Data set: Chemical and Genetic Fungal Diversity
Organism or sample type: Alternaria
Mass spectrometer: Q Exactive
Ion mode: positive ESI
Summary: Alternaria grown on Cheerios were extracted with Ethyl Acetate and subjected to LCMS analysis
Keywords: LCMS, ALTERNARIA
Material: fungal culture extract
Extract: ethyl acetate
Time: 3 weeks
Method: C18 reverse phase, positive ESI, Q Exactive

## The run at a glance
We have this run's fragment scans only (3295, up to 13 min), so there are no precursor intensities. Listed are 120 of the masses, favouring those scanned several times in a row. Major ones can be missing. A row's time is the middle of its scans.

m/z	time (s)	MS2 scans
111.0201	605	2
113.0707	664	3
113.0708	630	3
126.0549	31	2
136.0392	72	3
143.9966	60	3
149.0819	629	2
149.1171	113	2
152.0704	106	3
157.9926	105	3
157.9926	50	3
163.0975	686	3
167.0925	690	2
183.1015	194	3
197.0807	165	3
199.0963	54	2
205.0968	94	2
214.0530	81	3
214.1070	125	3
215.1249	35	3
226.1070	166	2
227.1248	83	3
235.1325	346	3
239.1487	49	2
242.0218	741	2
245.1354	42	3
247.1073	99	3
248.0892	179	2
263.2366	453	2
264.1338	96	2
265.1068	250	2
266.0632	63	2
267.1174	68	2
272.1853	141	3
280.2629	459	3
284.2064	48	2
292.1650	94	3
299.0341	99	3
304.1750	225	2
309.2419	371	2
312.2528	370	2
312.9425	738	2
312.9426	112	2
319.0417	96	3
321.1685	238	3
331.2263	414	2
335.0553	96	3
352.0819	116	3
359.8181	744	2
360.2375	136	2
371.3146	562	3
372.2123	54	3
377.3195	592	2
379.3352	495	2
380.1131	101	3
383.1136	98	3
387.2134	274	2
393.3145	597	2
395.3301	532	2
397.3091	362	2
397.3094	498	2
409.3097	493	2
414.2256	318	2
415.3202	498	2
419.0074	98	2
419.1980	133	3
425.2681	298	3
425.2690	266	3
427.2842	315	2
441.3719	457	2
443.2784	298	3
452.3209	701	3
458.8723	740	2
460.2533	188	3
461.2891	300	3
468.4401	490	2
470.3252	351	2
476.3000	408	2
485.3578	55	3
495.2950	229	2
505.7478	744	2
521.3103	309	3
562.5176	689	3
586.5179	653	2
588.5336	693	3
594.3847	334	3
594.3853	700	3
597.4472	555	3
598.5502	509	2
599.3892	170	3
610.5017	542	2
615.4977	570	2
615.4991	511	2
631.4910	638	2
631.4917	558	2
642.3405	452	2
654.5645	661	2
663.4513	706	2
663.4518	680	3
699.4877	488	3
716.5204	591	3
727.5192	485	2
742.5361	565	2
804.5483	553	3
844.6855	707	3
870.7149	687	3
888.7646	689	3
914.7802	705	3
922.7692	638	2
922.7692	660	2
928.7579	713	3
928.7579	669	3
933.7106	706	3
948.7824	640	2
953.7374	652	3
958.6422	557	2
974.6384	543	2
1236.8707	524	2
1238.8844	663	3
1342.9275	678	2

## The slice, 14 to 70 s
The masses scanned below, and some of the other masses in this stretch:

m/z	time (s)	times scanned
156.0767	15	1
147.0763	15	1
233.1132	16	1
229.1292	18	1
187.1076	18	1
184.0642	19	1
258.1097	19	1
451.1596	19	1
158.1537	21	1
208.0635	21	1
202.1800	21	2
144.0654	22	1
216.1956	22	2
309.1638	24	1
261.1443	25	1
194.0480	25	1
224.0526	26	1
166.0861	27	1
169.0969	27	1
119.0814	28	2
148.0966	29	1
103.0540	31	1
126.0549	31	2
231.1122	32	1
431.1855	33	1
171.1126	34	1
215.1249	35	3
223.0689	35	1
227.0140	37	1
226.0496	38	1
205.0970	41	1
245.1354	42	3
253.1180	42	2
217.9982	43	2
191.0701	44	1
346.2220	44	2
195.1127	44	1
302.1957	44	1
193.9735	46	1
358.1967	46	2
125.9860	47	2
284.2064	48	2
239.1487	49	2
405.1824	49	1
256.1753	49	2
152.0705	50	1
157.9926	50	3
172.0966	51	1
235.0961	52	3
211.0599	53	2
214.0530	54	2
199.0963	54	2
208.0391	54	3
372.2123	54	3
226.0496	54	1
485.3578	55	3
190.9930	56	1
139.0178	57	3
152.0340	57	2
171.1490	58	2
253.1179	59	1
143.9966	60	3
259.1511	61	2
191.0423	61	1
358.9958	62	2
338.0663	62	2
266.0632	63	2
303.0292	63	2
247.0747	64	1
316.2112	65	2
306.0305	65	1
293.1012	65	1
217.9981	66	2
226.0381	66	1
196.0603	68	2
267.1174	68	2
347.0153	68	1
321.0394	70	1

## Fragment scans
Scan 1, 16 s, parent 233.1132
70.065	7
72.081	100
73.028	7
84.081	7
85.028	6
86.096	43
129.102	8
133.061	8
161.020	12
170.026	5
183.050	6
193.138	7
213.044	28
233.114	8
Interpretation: Ion C9H17N2O5+, likely [M+H]+ of C9H16N2O5; structure open. Class: Carboxylic acids and derivatives.
Assigned peaks:
233.114 C9H17N2O5+ (precursor)
133.061 C4H9N2O3+
129.102 C6H13N2O+
86.096 C5H12N+
85.028 C4H5O2+
84.081 C5H10N+
73.028 C3H5O2+
72.081 C4H10N+
70.065 C4H8N+

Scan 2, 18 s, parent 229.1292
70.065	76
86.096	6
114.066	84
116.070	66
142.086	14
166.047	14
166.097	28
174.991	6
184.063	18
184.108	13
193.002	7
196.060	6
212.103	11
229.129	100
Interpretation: Ion C9H17N4O3+, likely [M+H]+ of C9H16N4O3; structure open. Class: Carboxylic acids and derivatives.
Possible structures for C9H16N4O3 [M+H]+ (probability):
CC1NC(=NCCCC(N)C(=O)O)N=C1O, p=0.35
CC1C(=O)NC(=N)N1CCCC(N)C(=O)O, p=0.06
something else, p=0.59
Assigned peaks:
229.129 C9H17N4O3+ (precursor)
212.103 C9H14N3O3+ (loss of NH3)
184.108 C8H14N3O2+ (loss of CH3NO)
166.097 C8H12N3O+ (loss of CH5NO2)
142.086 C7H12NO2+ (loss of C2H5N3O)
116.070 C5H10NO2+
114.066 C4H8N3O+
86.096 C5H12N+
70.065 C4H8N+

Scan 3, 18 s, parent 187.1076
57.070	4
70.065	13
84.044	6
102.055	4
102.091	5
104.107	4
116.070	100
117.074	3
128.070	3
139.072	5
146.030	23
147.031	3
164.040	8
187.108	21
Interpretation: Ion C8H15N2O3+, likely [M+H]+ of C8H14N2O3; structure open. Class: Carboxylic acids and derivatives.
Possible structures for C8H14N2O3 [M+H]+ (probability):
Alanyl-proline, CC(N)C(=O)N1CCCC1C(=O)O, p=0.34
1-[2-(methylamino)acetyl]pyrrolidine-2-carboxylic acid, CNCC(=O)N1CCCC1C(=O)O, p=0.03
something else, p=0.63
Assigned peaks:
187.108 C8H15N2O3+ (precursor)
116.070 C5H10NO2+ (loss of C3H5NO)
102.091 C5H12NO+ (loss of C3H3NO2)
84.044 C4H6NO+
70.065 C4H8N+
57.070 C4H9+

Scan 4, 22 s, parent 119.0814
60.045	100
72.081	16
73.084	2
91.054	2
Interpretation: Ion formula C4H11N2O2+; adduct and structure open.
Assigned peaks:
60.045 C2H6NO+ (loss of C2H5NO)

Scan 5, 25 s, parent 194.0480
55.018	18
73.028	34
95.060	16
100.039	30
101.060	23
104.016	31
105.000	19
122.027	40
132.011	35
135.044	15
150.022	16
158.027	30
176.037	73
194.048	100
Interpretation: Ion formula probably C6H12NO4S+.
Assigned peaks:
194.048 C6H12NO4S+ (precursor)
176.037 C6H10NO3S+ (loss of H2O)
158.027 C6H8NO2S+ (loss of 2 H2O)
150.022 C4H8NO3S+ (loss of C2H4O)
132.011 C4H6NO2S+ (loss of C2H6O2)
122.027 C3H8NO2S+ (loss of C3H4O2)
105.000 C3H5O2S+ (loss of C3H7NO2)
104.016 C3H6NOS+ (loss of C3H6O3)
101.060 C5H9O2+ (loss of CH3NO2S)
100.039 C4H6NO2+ (loss of C2H6O2S)
73.028 C3H5O2+
55.018 C3H3O+

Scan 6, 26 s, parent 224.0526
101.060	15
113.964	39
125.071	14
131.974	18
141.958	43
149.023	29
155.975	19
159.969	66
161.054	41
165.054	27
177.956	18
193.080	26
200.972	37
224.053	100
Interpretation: Ion formula probably C8H11NNaO5+. This ion alone may not settle the call. Some main peaks are unassigned, so the spectrum may be mixed.

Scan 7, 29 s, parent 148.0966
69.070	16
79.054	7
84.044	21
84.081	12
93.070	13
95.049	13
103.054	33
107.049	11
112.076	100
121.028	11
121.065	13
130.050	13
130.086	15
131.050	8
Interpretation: Ion formula C6H14NO3+; adduct and structure open.
Assigned peaks:
130.086 C6H12NO2+ (loss of H2O)
112.076 C6H10NO+ (loss of 2 H2O)
95.049 C6H7O+ (loss of 2 H2O + NH3)
84.081 C5H10N+ (loss of CH2O2 + H2O)
84.044 C4H6NO+
69.070 C5H9+ (loss of CH5NO3)

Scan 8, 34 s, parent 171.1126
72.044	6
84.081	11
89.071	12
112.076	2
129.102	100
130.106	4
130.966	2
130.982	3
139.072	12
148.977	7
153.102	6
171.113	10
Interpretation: Ion C8H15N2O2+, likely [M+H]+ of C8H14N2O2; structure open.
Assigned peaks:
171.113 C8H15N2O2+ (precursor)
153.102 C8H13N2O+ (loss of H2O)
129.102 C6H13N2O+ (loss of C2H2O)
89.071 C3H9N2O+ (loss of C5H6O)
84.081 C5H10N+ (loss of C3H5NO2)
72.044 C3H6NO+ (loss of C5H9NO)

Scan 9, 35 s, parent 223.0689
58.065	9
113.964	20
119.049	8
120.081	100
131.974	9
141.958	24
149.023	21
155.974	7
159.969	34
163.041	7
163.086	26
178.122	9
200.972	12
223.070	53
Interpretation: Ion formula C8H12N2NaO4+; adduct and structure open. This ion alone may not settle the call.
Assigned peaks:
223.070 C8H12N2NaO4+ (precursor)
149.023 C8H5O3+
120.081 C8H10N+
119.049 C8H7O+
58.065 C3H8N+

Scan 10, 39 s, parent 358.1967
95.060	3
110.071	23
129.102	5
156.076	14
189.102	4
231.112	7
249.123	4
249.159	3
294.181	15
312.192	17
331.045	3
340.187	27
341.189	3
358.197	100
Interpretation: Ion C16H28N3O6+, likely [M+H]+ of C16H27N3O6; structure open. Class: Carboxylic acids and derivatives.
Assigned peaks:
358.197 C16H28N3O6+ (precursor)
340.187 C16H26N3O5+ (loss of H2O)
312.192 C15H26N3O4+ (loss of CH2O2)
294.181 C15H24N3O3+ (loss of CH2O2 + H2O)
249.159 C14H21N2O2+
249.123 C13H17N2O3+
231.112 C13H15N2O2+
189.102 C11H13N2O+
156.076 C6H10N3O2+
129.102 C6H13N2O+
110.071 C5H8N3+
95.060 C5H7N2+

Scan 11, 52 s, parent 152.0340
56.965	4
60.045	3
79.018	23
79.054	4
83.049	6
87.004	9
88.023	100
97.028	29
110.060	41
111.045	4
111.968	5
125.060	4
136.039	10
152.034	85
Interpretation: Fragments with one fitting formula: 97.028 C5H5O2+, 79.018 C5H3O+. No confident formula. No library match.

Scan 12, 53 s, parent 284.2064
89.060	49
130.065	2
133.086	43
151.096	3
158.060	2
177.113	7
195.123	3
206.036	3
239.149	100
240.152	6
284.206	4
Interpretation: Tentatively 3,6,9,12,15-Pentaoxaheptadecan-1-ol, CCOCCOCCOCCOCCOCCO (C12H26O6, [M+NH4]+). Class: Organooxygen compounds.
Possible structures for C12H26O6 [M+NH4]+ (probability):
3,6,9,12,15-Pentaoxaheptadecan-1-ol, CCOCCOCCOCCOCCOCCO, p=0.54
something else, p=0.46
Assigned peaks:
284.206 C12H30NO6+ (precursor)
239.149 C10H23O6+ (loss of C2H7N)
133.086 C6H13O3+
89.060 C4H9O2+

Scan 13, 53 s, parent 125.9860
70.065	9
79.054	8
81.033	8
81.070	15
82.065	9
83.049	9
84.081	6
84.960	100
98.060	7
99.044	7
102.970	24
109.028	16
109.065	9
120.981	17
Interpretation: Reads as calcium adduct ion (CaC3H4NO2+).

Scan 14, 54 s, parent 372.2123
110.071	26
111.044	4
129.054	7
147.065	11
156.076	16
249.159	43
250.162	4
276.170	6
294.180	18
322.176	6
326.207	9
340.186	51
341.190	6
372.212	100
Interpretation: Ion C17H30N3O6+, likely [M+H]+ of C17H29N3O6; structure open.
Assigned peaks:
372.212 C17H30N3O6+ (precursor)
340.186 C16H26N3O5+ (loss of CH4O)
326.207 C16H28N3O4+ (loss of CH2O2)
322.176 C16H24N3O4+
294.180 C15H24N3O3+ (loss of C2H6O3)
276.170 C15H22N3O2+
249.159 C14H21N2O2+
156.076 C6H10N3O2+
147.065 C6H11O4+
129.054 C6H9O3+
111.044 C6H7O2+
110.071 C5H8N3+

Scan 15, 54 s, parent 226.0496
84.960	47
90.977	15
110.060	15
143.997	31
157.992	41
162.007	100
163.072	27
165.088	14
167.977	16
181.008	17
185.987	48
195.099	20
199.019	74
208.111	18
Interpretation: No confident formula. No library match.

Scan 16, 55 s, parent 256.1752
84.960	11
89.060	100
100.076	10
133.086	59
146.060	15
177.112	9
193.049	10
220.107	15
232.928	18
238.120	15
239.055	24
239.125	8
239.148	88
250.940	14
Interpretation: [M+NH4]+ of C10H22O6, probably pentaethylene glycol, OCCOCCOCCOCCOCCO. Class: Organooxygen compounds.
Possible structures for C10H22O6 [M+NH4]+ (probability):
pentaethylene glycol, OCCOCCOCCOCCOCCO, p=0.79
something else, p=0.21
Assigned peaks:
239.148 C10H23O6+ (loss of NH3)
177.112 C8H17O4+ from *CCOCCOCCOCCO
133.086 C6H13O3+ from *CCOCCOCCO
89.060 C4H9O2+ from *CCOCCO

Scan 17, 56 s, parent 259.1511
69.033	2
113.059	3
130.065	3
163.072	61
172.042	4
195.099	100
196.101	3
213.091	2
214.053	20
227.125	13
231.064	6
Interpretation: Ion C9H19N6O3+, likely [M+H]+ of C9H18N6O3; structure open. A better scan would help confirm this.
Possible structures for C9H18N6O3 [M+H]+ (probability):
COCNc1nc(NCOC)nc(NCOC)n1, p=0.37
COCNc1nc(N)nc(N(COC)COC)n1, p=0.20
something else, p=0.43
Assigned peaks:
227.125 C8H15N6O2+ (loss of CH4O)
195.099 C7H11N6O+
163.072 C6H7N6+

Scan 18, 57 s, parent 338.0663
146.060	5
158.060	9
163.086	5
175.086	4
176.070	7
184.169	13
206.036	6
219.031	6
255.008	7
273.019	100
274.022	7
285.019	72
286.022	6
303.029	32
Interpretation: Ion C12H18Cl2N3O4+, likely [M+NH4]+ of C12H14Cl2N2O4; structure open. Class: Benzene and substituted derivatives.
Possible structures for C12H14Cl2N2O4 [M+NH4]+ (probability):
NC(=O)c1ccc(C(O)C(CO)NC(=O)C(Cl)Cl)cc1, p=0.18
O=CNc1ccc(C(O)C(CO)NC(=O)C(Cl)Cl)cc1 (in silico), p=0.12
something else, p=0.70
Assigned peaks:
303.029 C12H13Cl2N2O3+ (loss of H2O + NH3)
285.019 C12H11Cl2N2O2+ (loss of 2 H2O + NH3)
273.019 C11H11Cl2N2O2+
255.008 C11H9Cl2N2O+
219.031 C11H8ClN2O+
206.036 C11H9ClNO+
176.070 C10H10NO2+
175.086 C10H11N2O+
163.086 C9H11N2O+
158.060 C10H8NO+
146.060 C9H8NO+

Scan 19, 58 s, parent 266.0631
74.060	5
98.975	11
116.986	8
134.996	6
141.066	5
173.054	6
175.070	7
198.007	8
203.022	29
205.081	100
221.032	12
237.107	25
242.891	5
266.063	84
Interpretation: Fragments with one fitting formula: 74.060 C3H8NO+. No confident formula. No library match.

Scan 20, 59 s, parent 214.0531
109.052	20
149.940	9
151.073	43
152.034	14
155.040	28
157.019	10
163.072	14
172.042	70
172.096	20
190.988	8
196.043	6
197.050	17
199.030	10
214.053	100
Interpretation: Ion C9H12NO3S+, likely [M+H]+ of C9H11NO3S; structure open.
Assigned peaks:
214.053 C9H12NO3S+ (precursor)
199.030 C8H9NO3S+•
197.050 C9H11NO2S+•
196.043 C9H10NO2S+ (loss of H2O)
172.042 C7H10NO2S+ (loss of C2H2O)
157.019 C6H7NO2S+•
155.040 C7H9NOS+•
152.034 C7H6NO3+ (loss of C2H6S)
109.052 C6H7NO+•

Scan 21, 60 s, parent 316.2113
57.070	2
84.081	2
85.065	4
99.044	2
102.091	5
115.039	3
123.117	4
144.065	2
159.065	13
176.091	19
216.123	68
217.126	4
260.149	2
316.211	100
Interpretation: Tentatively COC(=O)CCC(=O)OCCN1C(C)(C)CC(O)CC1(C)C (C16H29NO5, [M+H]+).
Possible structures for C16H29NO5 [M+H]+ (probability):
COC(=O)CCC(=O)OCCN1C(C)(C)CC(O)CC1(C)C, p=0.66
C=C(CC(=O)OC)OOCCN1C(C)(C)CC(O)CC1(C)C, p=0.06
COC(=O)CCC(=O)OCCN1C(C)(C)CCC(O)C1(C)C, p=0.03
something else, p=0.25
Assigned peaks:
316.211 C16H30NO5+ (precursor)
216.123 C10H18NO4+
176.091 C7H14NO4+
159.065 C7H11O4+
123.117 C9H15+
115.039 C5H7O3+
102.091 C5H12NO+
85.065 C5H9O+

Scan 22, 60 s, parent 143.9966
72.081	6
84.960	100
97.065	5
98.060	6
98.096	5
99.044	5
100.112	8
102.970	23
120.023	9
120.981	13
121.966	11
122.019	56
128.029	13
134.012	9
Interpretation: No confident formula. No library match.

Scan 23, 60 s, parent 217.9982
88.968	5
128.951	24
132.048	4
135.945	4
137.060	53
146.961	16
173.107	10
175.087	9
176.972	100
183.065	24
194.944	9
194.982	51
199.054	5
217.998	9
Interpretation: Ion formula probably C6H7ClFNNaO3+. A better scan would help confirm this.
Assigned peaks:
217.998 C6H7ClFNNaO3+ (precursor)
176.972 C4H4ClFNaO3+ (loss of C2H3N)
128.951 C3ClFNaO+ (loss of C3H7NO2)

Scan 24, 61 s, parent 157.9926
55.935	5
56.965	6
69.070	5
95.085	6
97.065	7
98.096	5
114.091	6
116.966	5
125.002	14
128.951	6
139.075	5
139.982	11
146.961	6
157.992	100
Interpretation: Losses from the precursor: H2O to 139.982. No confident formula. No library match.

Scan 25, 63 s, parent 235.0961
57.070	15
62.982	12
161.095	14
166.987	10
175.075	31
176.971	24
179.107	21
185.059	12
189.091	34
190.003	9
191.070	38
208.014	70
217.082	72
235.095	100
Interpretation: Ion C13H15O4+, likely [M+H]+ of C13H14O4; structure open.

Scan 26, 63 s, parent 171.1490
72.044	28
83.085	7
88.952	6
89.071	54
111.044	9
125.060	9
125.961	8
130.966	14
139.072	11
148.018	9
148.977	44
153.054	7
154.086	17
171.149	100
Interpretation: Tentatively 3-Cyclohexyl-1,1-dimethylurea, CN(C)C(=O)NC1CCCCC1 or a related isomer (C9H18N2O, [M+H]+).

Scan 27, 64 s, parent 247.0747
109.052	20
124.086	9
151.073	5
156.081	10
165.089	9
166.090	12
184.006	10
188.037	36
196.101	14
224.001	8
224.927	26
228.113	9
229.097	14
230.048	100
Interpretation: Losses from the precursor: NH3 to 230.048. Fragments with one fitting formula: 156.081 C11H10N+. Formula candidates: C9H15N2O4S+, score 0.37. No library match.

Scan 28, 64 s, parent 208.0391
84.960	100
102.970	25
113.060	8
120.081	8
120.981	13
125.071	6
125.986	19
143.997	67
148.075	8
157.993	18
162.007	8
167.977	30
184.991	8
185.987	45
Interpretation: No confident formula. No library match.

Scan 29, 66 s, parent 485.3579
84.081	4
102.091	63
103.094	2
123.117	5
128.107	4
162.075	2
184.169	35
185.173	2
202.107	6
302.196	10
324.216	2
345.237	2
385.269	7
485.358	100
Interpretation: Ion C26H49N2O6+, likely [M+H]+ of C26H48N2O6; structure open. Class: Piperidines.
Possible structures for C26H48N2O6 [M+H]+ (probability):
CC1(C)CC(OC(=O)CCC(=O)OC2CC(C)(C)N(CCO)C(C)(C)C2)CC(C)(C)N1CCO, p=0.49
CCON1C(C)(C)CC(OC(=O)CCC(=O)OC2CC(C)(C)N(OCC)C(C)(C)C2)CC1(C)C, p=0.05
something else, p=0.46
Assigned peaks:
485.358 C26H49N2O6+ (precursor)
385.269 C20H37N2O5+
302.196 C15H28NO5+
202.107 C9H16NO4+
184.169 C11H22NO+
128.107 C7H14NO+
123.117 C9H15+
102.091 C5H12NO+
84.081 C5H10N+

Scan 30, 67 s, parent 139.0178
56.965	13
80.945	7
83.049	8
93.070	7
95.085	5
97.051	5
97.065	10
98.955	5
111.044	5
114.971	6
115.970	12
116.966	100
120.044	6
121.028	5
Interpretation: No confident formula. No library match.

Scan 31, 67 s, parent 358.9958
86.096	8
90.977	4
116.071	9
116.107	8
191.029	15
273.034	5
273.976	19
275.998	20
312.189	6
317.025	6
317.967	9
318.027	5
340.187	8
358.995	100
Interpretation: Appears at about the same time as scan 18, and the two masses fit one molecule, C12H14Cl2N2O4, as [M+NH4]+ there and [M+K]+ here. The ion is then C12H14Cl2KN2O4+.

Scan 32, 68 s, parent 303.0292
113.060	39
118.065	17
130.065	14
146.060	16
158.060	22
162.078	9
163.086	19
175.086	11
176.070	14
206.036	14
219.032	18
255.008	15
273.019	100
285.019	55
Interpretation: Appears at about the same time as scan 18, and together they fit one molecule, C12H14Cl2N2O4, as [M+NH4]+ there and [M+H-H2O]+ here. That would make the ion C12H13Cl2N2O3+.
Assigned peaks:
285.019 C12H11Cl2N2O2+ (loss of H2O)
273.019 C11H11Cl2N2O2+ (loss of CH2O)
255.008 C11H9Cl2N2O+ (loss of CH4O2)
219.032 C11H8ClN2O+
206.036 C11H9ClNO+ (loss of CH4ClNO2)
176.070 C10H10NO2+
175.086 C10H11N2O+
163.086 C9H11N2O+
158.060 C10H8NO+
146.060 C9H8NO+
130.065 C9H8N+
118.065 C8H8N+
113.060 C6H9O2+

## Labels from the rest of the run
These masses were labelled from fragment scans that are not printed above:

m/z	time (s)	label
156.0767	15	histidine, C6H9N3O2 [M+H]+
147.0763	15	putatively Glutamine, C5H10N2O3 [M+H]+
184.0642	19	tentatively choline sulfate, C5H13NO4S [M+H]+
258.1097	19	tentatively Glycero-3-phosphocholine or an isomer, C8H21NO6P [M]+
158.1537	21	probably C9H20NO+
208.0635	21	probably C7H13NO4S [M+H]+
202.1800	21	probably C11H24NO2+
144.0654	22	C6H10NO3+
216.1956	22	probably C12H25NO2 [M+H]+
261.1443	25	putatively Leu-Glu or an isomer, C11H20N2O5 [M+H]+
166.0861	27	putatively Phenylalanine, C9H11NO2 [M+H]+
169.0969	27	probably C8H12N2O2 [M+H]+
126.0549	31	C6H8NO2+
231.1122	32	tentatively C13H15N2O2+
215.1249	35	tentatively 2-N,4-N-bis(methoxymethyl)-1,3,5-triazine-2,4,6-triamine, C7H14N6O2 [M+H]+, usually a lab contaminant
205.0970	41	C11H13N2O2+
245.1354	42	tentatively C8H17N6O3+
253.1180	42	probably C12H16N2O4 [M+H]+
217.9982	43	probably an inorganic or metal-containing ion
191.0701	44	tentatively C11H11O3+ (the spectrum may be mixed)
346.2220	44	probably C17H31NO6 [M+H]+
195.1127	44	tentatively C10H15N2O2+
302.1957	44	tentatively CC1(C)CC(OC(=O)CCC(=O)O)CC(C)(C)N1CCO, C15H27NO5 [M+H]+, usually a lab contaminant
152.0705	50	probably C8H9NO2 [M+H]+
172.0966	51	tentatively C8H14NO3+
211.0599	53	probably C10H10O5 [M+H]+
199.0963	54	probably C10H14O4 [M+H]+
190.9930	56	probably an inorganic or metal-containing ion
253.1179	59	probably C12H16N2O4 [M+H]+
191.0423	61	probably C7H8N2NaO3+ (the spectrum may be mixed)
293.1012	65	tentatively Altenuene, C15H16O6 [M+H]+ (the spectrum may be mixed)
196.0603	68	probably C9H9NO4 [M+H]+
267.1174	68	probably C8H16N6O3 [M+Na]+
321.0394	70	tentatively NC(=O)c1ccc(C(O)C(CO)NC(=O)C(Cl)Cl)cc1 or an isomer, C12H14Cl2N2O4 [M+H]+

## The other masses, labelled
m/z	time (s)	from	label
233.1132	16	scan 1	probably C9H16N2O5 [M+H]+
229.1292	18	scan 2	probably C9H16N4O3 [M+H]+
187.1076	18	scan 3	probably C8H14N2O3 [M+H]+
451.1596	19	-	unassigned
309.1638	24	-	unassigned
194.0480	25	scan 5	tentatively C6H12NO4S+
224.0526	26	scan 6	tentatively C8H11NNaO5+ (the spectrum may be mixed)
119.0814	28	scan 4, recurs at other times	C4H11N2O2+ (perhaps background, or a peak's tail)
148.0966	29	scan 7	C6H14NO3+
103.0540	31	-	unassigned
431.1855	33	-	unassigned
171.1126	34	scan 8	probably C8H14N2O2 [M+H]+
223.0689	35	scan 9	probably C8H12N2NaO4+
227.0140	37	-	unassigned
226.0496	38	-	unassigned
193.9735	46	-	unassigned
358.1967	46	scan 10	probably C16H27N3O6 [M+H]+
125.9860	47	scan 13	probably a calcium adduct ion
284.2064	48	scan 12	tentatively 3,6,9,12,15-Pentaoxaheptadecan-1-ol, C12H26O6 [M+NH4]+, usually a lab contaminant
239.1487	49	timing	probably [M+H]+ of the molecule that gives 256.1753 (likely pentaethylene glycol), usually a lab contaminant
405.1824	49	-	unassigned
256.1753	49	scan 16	likely pentaethylene glycol, C10H22O6 [M+NH4]+, usually a lab contaminant
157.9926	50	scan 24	unassigned
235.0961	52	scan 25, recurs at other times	probably C13H14O4 [M+H]+ (perhaps background, or a peak's tail)
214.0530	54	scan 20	probably C9H11NO3S [M+H]+
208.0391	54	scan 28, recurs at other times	unassigned (perhaps background, or a peak's tail)
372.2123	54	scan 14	probably C17H29N3O6 [M+H]+
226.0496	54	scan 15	unassigned
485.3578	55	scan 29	probably C26H48N2O6 [M+H]+
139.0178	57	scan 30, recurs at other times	unassigned (perhaps background, or a peak's tail)
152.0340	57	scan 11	unassigned
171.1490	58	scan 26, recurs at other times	tentatively 3-Cyclohexyl-1,1-dimethylurea or an isomer, C9H18N2O [M+H]+ (perhaps background, or a peak's tail)
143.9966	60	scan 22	unassigned
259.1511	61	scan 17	probably C9H18N6O3 [M+H]+
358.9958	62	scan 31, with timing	probably [M+K]+ of the molecule that gives 338.0663 (C12H14Cl2N2O4)
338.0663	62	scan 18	probably C12H14Cl2N2O4 [M+NH4]+
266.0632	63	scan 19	unassigned
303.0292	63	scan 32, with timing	probably [M+H-H2O]+ of the molecule that gives 338.0663 (C12H14Cl2N2O4)
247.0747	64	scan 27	unassigned
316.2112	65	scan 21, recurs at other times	tentatively COC(=O)CCC(=O)OCCN1C(C)(C)CC(O)CC1(C)C, C16H29NO5 [M+H]+, usually a lab contaminant (perhaps background, or a peak's tail)
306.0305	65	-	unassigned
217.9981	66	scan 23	tentatively C6H7ClFNNaO3+
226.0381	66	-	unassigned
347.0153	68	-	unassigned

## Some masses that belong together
- At 49 s, 2 masses probably come from one molecule, likely pentaethylene glycol (C10H22O6), usually a lab contaminant: 256.1753 [M+NH4]+ and 239.1487 [M+H]+.
- At 62 s, 3 masses probably come from one molecule, C12H14Cl2N2O4: 338.0663 [M+NH4]+, 358.9958 [M+K]+ and 303.0292 [M+H-H2O]+.